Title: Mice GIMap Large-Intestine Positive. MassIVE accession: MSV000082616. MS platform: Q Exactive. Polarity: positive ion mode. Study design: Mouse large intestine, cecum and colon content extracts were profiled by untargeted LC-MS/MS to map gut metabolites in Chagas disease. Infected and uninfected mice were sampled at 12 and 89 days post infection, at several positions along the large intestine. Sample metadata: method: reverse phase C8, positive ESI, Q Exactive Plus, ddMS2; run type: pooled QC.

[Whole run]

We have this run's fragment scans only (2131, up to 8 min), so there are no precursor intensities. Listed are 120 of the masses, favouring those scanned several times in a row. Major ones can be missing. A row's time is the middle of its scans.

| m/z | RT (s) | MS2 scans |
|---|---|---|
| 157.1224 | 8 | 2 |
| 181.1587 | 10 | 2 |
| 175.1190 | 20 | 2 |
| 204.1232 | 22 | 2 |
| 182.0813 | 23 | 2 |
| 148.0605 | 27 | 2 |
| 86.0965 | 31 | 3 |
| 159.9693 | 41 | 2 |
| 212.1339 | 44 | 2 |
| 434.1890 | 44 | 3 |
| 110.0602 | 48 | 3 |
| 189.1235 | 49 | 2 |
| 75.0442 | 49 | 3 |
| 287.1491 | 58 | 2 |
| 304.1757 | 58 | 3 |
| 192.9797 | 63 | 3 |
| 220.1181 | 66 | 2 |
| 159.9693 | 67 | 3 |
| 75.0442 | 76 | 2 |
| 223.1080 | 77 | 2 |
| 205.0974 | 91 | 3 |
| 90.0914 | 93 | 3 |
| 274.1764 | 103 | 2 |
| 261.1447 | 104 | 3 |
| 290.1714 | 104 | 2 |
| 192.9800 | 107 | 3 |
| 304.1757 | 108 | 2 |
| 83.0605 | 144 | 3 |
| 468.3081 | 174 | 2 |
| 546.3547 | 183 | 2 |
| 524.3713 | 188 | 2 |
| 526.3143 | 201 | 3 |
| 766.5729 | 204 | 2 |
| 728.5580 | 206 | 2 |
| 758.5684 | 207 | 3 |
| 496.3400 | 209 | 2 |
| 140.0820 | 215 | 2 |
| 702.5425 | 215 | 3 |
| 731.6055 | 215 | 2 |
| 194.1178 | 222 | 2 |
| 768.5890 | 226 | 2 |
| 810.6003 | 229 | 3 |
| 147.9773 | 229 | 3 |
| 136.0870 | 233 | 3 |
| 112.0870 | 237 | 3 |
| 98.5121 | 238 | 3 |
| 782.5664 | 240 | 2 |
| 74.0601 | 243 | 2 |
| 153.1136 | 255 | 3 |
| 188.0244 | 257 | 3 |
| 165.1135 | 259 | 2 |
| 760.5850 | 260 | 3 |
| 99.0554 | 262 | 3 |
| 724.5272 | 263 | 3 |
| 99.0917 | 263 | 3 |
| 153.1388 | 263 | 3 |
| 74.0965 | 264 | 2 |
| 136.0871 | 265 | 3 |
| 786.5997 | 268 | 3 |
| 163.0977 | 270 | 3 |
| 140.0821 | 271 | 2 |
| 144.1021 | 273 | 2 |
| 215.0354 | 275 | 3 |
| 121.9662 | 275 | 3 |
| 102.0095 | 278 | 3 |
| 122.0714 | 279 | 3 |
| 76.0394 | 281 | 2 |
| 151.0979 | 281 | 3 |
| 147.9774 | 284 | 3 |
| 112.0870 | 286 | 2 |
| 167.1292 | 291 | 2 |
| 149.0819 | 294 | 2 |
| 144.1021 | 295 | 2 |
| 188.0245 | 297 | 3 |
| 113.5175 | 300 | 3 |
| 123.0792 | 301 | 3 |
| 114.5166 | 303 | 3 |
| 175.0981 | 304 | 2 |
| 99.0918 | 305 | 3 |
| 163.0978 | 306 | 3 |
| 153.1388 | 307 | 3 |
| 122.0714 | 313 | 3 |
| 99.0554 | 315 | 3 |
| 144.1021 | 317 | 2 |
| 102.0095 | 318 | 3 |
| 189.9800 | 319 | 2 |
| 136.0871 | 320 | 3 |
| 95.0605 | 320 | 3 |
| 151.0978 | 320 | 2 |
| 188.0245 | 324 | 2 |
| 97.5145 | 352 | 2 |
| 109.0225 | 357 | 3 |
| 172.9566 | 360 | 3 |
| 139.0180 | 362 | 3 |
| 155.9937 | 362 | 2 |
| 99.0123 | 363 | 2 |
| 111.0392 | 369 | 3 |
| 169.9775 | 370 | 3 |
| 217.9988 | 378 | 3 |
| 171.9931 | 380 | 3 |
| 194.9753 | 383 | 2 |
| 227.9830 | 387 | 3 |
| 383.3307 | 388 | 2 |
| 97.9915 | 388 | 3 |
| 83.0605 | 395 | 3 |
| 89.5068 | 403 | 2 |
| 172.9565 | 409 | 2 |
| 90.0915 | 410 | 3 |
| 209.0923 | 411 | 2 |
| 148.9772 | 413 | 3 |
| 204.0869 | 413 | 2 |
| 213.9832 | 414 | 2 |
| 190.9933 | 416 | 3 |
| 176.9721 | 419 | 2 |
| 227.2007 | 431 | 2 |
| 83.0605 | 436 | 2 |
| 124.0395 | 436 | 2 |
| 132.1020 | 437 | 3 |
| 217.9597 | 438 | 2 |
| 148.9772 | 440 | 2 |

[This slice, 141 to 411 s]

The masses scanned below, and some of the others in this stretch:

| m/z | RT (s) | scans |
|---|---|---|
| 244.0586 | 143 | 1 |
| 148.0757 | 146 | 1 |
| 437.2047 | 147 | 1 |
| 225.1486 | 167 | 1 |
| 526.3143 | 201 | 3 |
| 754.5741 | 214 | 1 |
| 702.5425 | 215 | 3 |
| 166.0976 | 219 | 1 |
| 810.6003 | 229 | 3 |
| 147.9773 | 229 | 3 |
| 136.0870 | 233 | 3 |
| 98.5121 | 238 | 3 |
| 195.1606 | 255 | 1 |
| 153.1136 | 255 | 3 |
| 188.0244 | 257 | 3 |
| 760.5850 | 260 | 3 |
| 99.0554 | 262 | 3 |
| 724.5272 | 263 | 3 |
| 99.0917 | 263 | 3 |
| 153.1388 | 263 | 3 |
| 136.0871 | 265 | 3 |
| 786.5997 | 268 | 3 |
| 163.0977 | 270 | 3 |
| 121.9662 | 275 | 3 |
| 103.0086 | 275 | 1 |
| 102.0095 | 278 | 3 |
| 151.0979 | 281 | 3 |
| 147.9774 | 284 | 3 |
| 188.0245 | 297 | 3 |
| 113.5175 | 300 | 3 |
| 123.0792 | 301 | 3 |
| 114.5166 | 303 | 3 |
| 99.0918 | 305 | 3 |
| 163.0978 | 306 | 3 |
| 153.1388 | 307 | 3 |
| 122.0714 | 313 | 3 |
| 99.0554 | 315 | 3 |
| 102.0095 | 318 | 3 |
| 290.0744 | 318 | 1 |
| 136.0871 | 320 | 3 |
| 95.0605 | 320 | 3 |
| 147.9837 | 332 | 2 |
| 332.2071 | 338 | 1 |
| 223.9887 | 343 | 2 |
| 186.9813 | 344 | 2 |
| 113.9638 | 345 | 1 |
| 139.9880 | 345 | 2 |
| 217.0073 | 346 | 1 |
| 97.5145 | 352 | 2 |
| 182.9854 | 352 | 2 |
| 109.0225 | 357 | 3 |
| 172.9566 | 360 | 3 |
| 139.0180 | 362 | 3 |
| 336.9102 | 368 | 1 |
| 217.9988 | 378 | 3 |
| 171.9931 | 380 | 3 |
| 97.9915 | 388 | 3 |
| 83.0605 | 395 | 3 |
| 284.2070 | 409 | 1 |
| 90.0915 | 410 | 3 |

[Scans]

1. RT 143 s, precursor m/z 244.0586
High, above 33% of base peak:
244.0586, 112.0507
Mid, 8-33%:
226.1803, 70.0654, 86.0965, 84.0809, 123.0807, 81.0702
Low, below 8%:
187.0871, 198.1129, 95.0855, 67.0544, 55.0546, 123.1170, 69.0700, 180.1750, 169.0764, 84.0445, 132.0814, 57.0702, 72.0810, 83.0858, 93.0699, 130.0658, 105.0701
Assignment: Tentative composition C11H11NNaO4+. This ion alone may not settle the call.

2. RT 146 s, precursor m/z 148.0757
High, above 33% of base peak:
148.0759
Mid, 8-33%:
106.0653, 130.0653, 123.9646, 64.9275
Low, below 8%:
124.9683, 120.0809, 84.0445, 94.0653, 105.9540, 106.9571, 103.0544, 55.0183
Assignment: Likely formula C9H9NO ([M+H]+, ion C9H10NO+).
Peak assignments:
  m/z 55.0183 C3H3O+ (C6H7N lost)
  m/z 84.0445 C4H6NO+ (C5H4 lost)
  m/z 94.0653 C6H8N+ (C3H2O lost)
  m/z 103.0544 C8H7+ (CH3NO lost)
  m/z 106.0653 C7H8N+ (C2H2O lost)
  m/z 120.0809 C8H10N+ (CO lost)
  m/z 130.0653 C9H8N+ (H2O lost)
  m/z 148.0759 C9H10NO+ precursor
Possible structures for C9H9NO [M+H]+ (probability):
  O=C1CCc2ccccc2N1 0.25
  something else 0.75

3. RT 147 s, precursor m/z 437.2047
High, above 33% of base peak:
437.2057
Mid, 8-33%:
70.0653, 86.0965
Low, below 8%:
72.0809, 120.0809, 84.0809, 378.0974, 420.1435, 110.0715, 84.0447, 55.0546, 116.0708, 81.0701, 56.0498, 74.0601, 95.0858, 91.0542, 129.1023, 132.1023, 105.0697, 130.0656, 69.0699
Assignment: Small ions: 132.1023 C6H14NO2+, 130.0656 C9H8N+, 129.1023 C6H13N2O+, 120.0809 C8H10N+, 116.0708 C5H10NO2+, 110.0715 C5H8N3+, 105.0697 C8H9+, 95.0858 C7H11+, 91.0542 C7H7+, 86.0965 C5H12N+, 84.0809 C5H10N+, 84.0447 C4H6NO+, 81.0701 C6H9+, 74.0601 C3H8NO+, 72.0809 C4H10N+, 70.0653 C4H8N+, 69.0699 C5H9+, 56.0498 C3H6N+, 55.0546 C4H7+. Possible markers: 120.0809 (phenylalanine immonium), 110.0715 (histidine immonium), 86.0965 (leucine or isoleucine immonium).

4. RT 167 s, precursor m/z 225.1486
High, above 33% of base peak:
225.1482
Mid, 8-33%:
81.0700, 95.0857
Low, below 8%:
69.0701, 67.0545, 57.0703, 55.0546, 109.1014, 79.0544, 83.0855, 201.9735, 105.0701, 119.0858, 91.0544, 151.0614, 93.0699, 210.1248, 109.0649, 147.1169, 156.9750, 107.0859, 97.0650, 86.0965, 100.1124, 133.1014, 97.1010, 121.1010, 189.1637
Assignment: Small ions: 147.1169 C11H15+, 133.1014 C10H13+, 121.1010 C9H13+, 119.0858 C9H11+, 109.1014 C8H13+, 109.0649 C7H9O+, 107.0859 C8H11+, 105.0701 C8H9+, 100.1124 C6H14N+, 97.1010 C7H13+, 97.0650 C6H9O+, 95.0857 C7H11+, 93.0699 C7H9+, 91.0544 C7H7+, 86.0965 C5H12N+, 83.0855 C6H11+, 81.0700 C6H9+, 79.0544 C6H7+, 69.0701 C5H9+, 67.0545 C5H7+, 57.0703 C4H9+, 55.0546 C4H7+. Possible markers: 91.0544 (benzyl or tropylium), 86.0965 (leucine or isoleucine immonium).

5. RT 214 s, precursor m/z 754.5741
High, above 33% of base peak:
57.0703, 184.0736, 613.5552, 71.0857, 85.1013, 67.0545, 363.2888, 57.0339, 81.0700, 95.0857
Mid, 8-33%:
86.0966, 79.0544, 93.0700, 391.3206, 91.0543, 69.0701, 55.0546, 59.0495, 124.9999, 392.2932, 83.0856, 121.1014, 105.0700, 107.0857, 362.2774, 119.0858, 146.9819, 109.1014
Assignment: Tentative composition C43H81NO7P+.
Peak assignments:
  m/z 55.0546 C4H7+
  m/z 57.0339 C3H5O+
  m/z 57.0703 C4H9+
  m/z 59.0495 C3H7O+
  m/z 67.0545 C5H7+
  m/z 69.0701 C5H9+
  m/z 71.0857 C5H11+
  m/z 79.0544 C6H7+
  m/z 81.0700 C6H9+
  m/z 83.0856 C6H11+
  m/z 85.1013 C6H13+
  m/z 86.0966 C5H12N+
  m/z 91.0543 C7H7+
  m/z 93.0700 C7H9+
  m/z 95.0857 C7H11+
  m/z 105.0700 C8H9+
  m/z 107.0857 C8H11+
  m/z 109.1014 C8H13+
  m/z 119.0858 C9H11+
  m/z 121.1014 C9H13+
  m/z 124.9999 C2H6O4P+
  m/z 184.0736 C5H15NO4P+
  m/z 363.2888 C23H39O3+
  m/z 391.3206 C25H43O3+
  m/z 392.2932 C20H43NO4P+
  m/z 613.5552 C41H73O3+ (C2H8NO4P lost)

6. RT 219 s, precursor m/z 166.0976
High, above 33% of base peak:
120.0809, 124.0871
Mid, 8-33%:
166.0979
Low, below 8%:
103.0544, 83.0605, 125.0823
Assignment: Likely formula C8H11N3O ([M+H]+, ion C8H12N3O+).

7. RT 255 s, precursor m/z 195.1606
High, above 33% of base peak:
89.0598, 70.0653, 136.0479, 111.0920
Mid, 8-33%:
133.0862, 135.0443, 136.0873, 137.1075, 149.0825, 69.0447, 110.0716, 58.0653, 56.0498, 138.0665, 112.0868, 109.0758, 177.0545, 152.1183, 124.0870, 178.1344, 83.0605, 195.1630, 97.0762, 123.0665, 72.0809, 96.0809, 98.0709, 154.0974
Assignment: Tentative composition C10H19N4+. This scan alone may not settle the call.
Peak assignments:
  m/z 56.0498 C3H6N+ (C7H13N3 lost)
  m/z 58.0653 C3H8N+ (C7H11N3 lost)
  m/z 69.0447 C3H5N2+ (C7H14N2 lost)
  m/z 70.0653 C4H8N+ (C6H11N3 lost)
  m/z 72.0809 C4H10N+ (C6H9N3 lost)
  m/z 83.0605 C4H7N2+ (C6H12N2 lost)
  m/z 96.0809 C6H10N+ (C4H9N3 lost)
  m/z 97.0762 C5H9N2+ (C5H10N2 lost)
  m/z 98.0709 C4H8N3+ (C6H11N lost)
  m/z 109.0758 C6H9N2+ (C4H10N2 lost)
  m/z 110.0716 C5H8N3+ (C5H11N lost)
  m/z 111.0920 C6H11N2+ (C4H8N2 lost)
  m/z 112.0868 C5H10N3+ (C5H9N lost)
  m/z 123.0665 C5H7N4+ (C5H12 lost)
  m/z 124.0870 C6H10N3+ (C4H9N lost)
  m/z 136.0873 C7H10N3+ (C3H9N lost)
  m/z 137.1075 C8H13N2+ (C2H6N2 lost)
  m/z 152.1183 C8H14N3+ (C2H5N lost)
  m/z 178.1344 C10H16N3+ (NH3 lost)

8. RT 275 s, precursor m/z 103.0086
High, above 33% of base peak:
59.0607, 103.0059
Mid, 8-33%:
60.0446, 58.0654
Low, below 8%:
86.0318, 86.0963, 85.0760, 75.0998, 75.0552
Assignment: Unknown.

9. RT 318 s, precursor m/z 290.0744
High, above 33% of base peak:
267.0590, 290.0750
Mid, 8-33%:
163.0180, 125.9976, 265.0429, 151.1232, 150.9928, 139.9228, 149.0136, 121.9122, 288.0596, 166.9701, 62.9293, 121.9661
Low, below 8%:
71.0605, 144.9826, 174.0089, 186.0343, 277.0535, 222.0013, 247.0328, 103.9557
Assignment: Small ions: 71.0605 C3H7N2+.

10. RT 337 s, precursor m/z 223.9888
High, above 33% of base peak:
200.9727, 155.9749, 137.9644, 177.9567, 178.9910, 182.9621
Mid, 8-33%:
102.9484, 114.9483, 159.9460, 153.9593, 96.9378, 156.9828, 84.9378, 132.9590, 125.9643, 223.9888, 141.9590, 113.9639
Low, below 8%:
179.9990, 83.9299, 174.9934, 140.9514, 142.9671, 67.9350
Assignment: Reads as inorganic or metal-containing ion.

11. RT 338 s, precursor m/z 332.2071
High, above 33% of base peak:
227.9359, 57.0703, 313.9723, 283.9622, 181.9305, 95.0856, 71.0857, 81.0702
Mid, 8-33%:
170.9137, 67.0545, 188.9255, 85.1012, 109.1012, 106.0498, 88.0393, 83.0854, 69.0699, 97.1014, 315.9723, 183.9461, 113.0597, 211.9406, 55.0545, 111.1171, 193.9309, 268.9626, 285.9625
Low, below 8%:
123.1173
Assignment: Small ions: 123.1173 C9H15+, 113.0597 C6H9O2+, 111.1171 C8H15+, 109.1012 C8H13+, 106.0498 C3H8NO3+, 97.1014 C7H13+, 95.0856 C7H11+, 88.0393 C3H6NO2+, 85.1012 C6H13+, 83.0854 C6H11+, 81.0702 C6H9+, 71.0857 C5H11+, 69.0699 C5H9+, 67.0545 C5H7+, 57.0703 C4H9+, 55.0545 C4H7+.

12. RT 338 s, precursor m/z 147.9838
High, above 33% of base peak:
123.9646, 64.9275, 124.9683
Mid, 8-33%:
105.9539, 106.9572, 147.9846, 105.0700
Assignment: Reads as inorganic or metal-containing ion.

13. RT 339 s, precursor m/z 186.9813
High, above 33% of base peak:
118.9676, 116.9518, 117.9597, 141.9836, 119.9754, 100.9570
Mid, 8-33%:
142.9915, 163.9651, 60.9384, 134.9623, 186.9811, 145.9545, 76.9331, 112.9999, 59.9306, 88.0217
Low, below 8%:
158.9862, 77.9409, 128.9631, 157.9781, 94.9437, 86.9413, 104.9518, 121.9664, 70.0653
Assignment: Reads as inorganic or metal-containing ion.

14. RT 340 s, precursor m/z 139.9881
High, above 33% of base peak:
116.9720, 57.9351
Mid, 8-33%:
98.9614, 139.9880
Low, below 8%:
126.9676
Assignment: Reads as inorganic or metal-containing ion.

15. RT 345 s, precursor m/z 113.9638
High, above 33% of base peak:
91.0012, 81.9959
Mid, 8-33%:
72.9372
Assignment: Likely iron adduct ion: FeC2H4NO+. This scan alone may not settle the call.

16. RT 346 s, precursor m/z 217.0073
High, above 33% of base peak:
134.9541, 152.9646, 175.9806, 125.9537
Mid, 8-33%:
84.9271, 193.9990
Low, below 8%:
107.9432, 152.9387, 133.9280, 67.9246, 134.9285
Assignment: Reads as inorganic or metal-containing ion.

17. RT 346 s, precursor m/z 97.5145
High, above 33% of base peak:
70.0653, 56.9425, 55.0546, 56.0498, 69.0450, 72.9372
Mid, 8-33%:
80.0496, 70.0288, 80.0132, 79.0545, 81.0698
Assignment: No annotation.

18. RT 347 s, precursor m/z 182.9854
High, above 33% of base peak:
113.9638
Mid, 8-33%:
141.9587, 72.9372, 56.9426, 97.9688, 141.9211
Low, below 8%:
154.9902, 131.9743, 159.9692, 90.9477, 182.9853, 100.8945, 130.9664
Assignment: Reads as inorganic or metal-containing ion.

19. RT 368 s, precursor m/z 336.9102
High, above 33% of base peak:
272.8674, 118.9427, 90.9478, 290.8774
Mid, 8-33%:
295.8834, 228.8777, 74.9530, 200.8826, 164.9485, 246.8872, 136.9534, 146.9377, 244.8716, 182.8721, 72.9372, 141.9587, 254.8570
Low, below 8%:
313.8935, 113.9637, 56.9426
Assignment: Reads as inorganic or metal-containing ion.

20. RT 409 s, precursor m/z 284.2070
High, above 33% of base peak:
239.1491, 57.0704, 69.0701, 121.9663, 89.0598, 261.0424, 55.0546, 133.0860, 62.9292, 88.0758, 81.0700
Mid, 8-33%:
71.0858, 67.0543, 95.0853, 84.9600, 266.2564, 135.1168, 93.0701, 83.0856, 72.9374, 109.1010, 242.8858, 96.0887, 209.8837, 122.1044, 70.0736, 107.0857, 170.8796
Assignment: Tentative composition C12H30NO6+. The call may need more than this one scan.
Peak assignments:
  m/z 55.0546 C4H7+
  m/z 57.0704 C4H9+
  m/z 67.0543 C5H7+
  m/z 69.0701 C5H9+
  m/z 71.0858 C5H11+
  m/z 81.0700 C6H9+
  m/z 83.0856 C6H11+
  m/z 89.0598 C4H9O2+
  m/z 93.0701 C7H9+
  m/z 95.0853 C7H11+
  m/z 107.0857 C8H11+
  m/z 109.1010 C8H13+
  m/z 133.0860 C6H13O3+
  m/z 135.1168 C10H15+
  m/z 239.1491 C10H23O6+ (C2H7N lost)

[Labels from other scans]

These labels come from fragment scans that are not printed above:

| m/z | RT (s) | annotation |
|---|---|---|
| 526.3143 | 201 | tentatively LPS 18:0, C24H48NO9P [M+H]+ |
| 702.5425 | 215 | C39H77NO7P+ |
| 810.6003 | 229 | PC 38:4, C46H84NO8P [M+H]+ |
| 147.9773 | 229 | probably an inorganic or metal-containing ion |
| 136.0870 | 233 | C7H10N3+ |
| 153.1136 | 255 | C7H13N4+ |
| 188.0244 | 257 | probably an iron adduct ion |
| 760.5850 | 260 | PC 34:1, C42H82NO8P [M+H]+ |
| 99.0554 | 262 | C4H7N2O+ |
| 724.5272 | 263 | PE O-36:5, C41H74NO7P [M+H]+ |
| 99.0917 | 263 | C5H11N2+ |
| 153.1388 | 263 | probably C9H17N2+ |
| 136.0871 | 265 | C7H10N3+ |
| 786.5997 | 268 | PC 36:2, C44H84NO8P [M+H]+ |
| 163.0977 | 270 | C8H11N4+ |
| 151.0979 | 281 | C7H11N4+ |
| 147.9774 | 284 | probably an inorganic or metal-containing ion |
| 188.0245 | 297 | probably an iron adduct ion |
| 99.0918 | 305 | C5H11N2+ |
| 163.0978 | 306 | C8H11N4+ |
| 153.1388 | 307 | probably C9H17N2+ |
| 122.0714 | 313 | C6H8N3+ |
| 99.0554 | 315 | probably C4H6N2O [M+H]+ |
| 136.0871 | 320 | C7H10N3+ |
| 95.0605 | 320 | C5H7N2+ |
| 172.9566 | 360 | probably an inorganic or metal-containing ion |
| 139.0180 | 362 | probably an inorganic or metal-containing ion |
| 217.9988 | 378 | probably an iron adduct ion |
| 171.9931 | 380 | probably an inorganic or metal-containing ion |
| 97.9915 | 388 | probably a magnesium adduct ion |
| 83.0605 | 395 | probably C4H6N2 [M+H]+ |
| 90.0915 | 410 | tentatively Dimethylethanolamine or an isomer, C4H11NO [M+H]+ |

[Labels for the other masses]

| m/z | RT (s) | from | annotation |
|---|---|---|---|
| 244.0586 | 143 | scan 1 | tentatively C11H11NNaO4+ |
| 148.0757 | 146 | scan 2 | probably C9H9NO [M+H]+ |
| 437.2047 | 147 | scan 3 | unassigned |
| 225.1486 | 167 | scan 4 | unassigned |
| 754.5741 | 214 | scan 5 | tentatively C43H81NO7P+ |
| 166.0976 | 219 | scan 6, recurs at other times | probably C8H11N3O [M+H]+ (perhaps background, or a peak's tail) |
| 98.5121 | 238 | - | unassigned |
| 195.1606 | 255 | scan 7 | tentatively C10H19N4+ |
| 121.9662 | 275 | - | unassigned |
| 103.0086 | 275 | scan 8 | unassigned |
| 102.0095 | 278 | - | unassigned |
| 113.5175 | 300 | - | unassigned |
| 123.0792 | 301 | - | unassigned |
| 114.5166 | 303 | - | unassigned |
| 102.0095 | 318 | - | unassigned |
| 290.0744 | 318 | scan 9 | unassigned |
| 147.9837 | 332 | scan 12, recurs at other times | probably an inorganic or metal-containing ion (perhaps background, or a peak's tail) |
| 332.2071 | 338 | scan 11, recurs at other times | unassigned (perhaps background, or a peak's tail) |
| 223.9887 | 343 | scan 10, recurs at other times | probably an inorganic or metal-containing ion (perhaps background, or a peak's tail) |
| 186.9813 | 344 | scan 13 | probably an inorganic or metal-containing ion |
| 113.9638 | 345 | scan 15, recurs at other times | probably an iron adduct ion (perhaps background, or a peak's tail) |
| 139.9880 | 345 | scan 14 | probably an inorganic or metal-containing ion |
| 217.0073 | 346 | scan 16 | probably an inorganic or metal-containing ion |
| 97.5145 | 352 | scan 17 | unassigned |
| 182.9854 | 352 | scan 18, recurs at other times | probably an inorganic or metal-containing ion (perhaps background, or a peak's tail) |
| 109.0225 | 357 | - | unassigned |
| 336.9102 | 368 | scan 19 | probably an inorganic or metal-containing ion |
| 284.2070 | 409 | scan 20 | tentatively C12H30NO6+ |